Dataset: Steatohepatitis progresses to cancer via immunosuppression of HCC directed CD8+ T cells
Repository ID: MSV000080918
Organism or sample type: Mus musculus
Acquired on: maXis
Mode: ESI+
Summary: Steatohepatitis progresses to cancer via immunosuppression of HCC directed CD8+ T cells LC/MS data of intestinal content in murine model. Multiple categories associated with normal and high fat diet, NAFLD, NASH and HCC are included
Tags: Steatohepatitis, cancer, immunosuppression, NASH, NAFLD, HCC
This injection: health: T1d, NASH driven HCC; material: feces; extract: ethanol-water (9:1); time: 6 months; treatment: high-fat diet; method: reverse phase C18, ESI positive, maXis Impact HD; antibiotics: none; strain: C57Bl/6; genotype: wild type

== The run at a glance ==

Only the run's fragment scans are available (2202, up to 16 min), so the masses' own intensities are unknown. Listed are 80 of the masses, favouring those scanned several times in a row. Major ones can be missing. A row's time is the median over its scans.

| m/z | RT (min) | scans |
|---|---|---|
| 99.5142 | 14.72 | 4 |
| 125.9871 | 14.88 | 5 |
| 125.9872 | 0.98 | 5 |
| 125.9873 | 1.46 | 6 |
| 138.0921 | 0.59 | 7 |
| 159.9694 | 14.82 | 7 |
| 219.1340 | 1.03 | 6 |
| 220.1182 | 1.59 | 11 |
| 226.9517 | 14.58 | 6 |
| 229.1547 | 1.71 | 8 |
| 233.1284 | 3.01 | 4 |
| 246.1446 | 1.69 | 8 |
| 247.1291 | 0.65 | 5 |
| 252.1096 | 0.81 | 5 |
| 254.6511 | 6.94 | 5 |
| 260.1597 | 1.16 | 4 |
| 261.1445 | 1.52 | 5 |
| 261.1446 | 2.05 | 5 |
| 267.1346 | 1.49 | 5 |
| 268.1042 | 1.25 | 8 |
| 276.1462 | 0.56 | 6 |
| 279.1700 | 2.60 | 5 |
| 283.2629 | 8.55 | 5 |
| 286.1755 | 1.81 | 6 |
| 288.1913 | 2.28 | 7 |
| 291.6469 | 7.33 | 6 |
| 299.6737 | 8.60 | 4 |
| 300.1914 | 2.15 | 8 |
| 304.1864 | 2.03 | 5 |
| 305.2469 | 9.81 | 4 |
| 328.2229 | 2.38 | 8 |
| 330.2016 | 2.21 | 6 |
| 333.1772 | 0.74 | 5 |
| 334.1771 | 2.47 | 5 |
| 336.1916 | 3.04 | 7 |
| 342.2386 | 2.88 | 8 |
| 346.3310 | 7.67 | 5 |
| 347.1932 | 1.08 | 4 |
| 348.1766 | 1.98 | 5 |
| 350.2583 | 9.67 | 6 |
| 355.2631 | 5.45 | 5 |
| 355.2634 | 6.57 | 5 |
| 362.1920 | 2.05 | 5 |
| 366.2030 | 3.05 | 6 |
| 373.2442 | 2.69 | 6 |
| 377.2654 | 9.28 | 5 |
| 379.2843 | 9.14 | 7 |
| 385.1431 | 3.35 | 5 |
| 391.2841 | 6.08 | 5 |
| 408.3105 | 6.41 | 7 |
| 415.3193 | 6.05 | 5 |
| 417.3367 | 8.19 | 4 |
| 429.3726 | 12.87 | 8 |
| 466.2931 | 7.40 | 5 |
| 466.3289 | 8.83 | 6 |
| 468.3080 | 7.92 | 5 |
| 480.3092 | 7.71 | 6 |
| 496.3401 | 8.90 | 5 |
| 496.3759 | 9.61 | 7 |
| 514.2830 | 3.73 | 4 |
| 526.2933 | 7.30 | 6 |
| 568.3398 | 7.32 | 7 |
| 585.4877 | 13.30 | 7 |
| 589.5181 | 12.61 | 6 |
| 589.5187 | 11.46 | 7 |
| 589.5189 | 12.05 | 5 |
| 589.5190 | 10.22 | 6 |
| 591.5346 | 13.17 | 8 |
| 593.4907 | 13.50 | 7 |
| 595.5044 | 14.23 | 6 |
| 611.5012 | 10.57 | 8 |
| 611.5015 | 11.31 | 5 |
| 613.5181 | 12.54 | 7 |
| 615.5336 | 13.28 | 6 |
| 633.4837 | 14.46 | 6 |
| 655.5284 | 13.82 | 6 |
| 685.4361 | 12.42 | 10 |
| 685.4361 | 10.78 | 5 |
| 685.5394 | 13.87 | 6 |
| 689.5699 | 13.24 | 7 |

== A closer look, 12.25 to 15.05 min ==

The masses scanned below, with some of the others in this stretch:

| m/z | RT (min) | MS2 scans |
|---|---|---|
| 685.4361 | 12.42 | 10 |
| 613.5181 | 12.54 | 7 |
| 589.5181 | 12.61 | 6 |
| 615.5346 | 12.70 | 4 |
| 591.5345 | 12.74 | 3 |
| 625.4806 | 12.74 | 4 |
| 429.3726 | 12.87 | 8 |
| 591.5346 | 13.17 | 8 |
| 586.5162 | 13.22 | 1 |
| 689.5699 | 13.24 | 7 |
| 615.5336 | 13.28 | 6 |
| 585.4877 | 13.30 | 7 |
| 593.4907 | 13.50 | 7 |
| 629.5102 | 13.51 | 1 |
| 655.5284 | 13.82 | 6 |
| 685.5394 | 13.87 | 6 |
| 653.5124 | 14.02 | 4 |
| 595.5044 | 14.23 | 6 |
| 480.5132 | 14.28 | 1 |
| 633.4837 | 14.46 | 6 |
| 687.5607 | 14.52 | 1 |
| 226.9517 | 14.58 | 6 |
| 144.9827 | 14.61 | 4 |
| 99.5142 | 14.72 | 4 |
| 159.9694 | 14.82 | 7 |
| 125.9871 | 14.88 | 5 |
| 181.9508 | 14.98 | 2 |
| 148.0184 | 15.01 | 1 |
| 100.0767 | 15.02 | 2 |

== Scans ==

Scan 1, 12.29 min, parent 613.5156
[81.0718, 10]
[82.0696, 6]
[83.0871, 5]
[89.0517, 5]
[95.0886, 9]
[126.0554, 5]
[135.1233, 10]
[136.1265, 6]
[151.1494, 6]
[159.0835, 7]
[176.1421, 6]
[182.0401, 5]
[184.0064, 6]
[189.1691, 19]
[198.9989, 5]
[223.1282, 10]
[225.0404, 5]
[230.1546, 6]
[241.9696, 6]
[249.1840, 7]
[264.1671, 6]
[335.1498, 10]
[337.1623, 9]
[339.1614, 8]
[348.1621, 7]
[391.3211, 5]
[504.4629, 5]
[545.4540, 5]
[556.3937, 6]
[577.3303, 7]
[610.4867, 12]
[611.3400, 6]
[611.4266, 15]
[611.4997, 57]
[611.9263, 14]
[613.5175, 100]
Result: Ion formula probably C38H70NaO4+. This ion alone may not settle the call.

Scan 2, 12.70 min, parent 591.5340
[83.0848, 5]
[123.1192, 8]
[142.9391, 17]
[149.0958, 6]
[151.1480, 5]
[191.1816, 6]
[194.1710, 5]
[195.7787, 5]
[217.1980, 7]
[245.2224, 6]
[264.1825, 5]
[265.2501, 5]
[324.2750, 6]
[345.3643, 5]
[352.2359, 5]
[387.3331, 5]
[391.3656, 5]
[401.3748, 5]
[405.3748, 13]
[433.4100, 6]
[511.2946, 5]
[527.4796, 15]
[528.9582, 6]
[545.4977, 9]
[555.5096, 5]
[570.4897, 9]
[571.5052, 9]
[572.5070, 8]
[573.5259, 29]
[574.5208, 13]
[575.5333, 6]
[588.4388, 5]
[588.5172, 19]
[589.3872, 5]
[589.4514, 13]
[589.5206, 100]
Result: Ion formula C38H71O4+; adduct and structure open.

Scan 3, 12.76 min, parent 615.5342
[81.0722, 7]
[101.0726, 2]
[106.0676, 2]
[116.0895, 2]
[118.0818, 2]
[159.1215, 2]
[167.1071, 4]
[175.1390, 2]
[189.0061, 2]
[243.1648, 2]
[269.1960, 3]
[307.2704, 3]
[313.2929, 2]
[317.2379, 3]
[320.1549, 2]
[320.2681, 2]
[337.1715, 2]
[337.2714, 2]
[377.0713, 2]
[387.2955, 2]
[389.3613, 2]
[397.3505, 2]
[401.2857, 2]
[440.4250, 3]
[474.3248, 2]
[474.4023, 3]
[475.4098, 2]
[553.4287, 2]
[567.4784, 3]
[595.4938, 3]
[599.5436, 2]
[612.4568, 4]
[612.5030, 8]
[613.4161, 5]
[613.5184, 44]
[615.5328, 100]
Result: Ion formula probably C40H71O4+. This scan alone may not settle the call.

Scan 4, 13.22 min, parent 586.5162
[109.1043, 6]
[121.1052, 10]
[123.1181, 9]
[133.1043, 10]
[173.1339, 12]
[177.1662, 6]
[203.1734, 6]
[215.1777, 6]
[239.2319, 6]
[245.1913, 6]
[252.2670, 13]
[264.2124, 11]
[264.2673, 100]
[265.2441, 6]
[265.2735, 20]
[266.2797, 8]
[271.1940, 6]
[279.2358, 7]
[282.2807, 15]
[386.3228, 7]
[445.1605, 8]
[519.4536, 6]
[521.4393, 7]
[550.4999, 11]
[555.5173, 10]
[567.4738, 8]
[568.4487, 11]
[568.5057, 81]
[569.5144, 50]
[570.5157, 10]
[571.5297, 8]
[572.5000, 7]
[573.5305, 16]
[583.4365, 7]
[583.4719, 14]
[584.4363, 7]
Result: Ion formula probably C36H69NNaO3+. Estimated probability 0.58.
Peaks:
- 568.5057 = C36H67NNaO2+ loss of H2O
- 282.2807 = C18H36NO+
- 264.2673 = C16H35NNa+
- 245.1913 = C17H25O+
- 173.1339 = C13H17+
- 123.1181 = C9H15+

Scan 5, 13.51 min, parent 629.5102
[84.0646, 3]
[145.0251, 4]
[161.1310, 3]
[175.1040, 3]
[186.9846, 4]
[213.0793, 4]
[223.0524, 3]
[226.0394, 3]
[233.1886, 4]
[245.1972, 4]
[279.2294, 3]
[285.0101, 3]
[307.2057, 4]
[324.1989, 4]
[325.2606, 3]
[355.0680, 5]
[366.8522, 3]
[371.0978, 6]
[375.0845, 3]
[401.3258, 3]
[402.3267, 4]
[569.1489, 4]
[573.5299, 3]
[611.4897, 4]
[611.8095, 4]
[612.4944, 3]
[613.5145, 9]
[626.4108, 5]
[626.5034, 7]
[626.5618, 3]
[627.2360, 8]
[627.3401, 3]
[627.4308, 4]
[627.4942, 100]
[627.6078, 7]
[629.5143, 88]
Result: Ion formula probably C40H69O5+. This scan alone may not settle the call.

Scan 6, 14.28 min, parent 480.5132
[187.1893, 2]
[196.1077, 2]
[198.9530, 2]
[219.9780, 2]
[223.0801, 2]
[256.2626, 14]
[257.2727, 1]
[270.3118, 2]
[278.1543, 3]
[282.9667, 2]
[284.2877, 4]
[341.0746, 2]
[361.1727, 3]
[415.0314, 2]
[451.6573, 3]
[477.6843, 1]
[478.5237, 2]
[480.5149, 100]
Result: Ion formula probably C32H66NO+.

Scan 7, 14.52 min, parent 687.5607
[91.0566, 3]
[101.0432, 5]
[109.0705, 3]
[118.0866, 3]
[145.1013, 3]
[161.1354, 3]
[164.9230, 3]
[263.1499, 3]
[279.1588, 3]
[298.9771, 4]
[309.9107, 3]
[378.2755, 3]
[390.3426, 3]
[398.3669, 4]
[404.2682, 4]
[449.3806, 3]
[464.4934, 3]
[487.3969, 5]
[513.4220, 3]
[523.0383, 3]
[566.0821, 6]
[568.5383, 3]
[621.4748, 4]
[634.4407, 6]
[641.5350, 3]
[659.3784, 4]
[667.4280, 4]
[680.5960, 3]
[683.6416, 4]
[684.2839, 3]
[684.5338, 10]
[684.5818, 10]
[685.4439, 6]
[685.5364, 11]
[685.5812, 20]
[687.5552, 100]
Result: By mass alone: 145.1013 C11H13+, 118.0866 C5H12NO2+.

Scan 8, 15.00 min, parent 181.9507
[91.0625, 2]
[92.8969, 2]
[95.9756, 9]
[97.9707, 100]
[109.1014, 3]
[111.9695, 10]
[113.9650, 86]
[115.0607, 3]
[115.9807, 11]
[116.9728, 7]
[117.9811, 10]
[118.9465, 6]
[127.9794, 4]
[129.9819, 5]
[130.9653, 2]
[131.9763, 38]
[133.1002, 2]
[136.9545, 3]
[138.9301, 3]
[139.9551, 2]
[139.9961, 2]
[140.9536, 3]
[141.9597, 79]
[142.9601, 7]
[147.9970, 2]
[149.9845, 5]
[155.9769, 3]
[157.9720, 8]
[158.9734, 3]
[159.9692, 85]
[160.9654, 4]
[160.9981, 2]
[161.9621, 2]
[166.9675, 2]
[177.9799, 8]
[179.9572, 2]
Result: Reads as inorganic or metal-containing ion. Estimated probability 0.80.

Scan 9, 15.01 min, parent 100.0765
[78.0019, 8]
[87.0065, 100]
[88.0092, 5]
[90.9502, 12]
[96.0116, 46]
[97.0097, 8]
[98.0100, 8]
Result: Ion formula probably C5H10NO+. Much of the strong signal is not assigned to this ion.

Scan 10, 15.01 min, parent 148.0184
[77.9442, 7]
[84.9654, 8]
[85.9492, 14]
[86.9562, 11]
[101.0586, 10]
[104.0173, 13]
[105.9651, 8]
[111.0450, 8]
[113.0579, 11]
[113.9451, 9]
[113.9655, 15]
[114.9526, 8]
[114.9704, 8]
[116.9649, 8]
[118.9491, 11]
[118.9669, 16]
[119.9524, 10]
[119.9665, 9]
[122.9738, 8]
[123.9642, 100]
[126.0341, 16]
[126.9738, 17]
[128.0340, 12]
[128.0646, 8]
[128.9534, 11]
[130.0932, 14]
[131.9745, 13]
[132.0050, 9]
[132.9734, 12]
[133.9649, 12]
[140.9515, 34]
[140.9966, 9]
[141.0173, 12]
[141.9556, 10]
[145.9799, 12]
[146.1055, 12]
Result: Reads as inorganic or metal-containing ion. Estimated probability 0.65.

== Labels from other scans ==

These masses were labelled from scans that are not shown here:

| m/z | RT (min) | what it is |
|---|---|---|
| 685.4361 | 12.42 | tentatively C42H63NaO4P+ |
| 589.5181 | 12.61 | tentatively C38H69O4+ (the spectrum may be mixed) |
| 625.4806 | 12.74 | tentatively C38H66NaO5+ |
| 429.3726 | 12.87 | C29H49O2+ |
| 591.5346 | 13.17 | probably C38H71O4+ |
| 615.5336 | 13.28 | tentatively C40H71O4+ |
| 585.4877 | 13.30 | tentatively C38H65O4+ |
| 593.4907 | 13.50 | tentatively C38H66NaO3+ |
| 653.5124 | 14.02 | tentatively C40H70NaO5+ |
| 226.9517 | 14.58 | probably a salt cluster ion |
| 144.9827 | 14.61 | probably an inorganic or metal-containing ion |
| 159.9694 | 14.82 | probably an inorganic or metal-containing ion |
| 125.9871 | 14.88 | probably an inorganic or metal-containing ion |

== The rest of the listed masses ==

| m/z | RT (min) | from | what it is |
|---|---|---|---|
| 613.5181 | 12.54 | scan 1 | tentatively C38H70NaO4+ |
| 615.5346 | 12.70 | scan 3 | tentatively C40H71O4+ |
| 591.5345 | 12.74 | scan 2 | probably C38H71O4+ |
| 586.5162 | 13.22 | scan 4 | tentatively C36H69NNaO3+ |
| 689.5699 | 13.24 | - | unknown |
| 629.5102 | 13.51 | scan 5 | tentatively C40H69O5+ |
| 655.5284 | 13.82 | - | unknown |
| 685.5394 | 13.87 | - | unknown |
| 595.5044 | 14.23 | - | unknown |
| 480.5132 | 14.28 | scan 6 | tentatively C32H66NO+ |
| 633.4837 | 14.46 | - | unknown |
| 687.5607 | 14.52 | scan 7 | unknown |
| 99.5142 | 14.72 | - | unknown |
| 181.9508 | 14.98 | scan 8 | probably an inorganic or metal-containing ion |
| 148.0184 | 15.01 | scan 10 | probably an inorganic or metal-containing ion |
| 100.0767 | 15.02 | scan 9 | tentatively C5H10NO+ (the spectrum may be mixed) |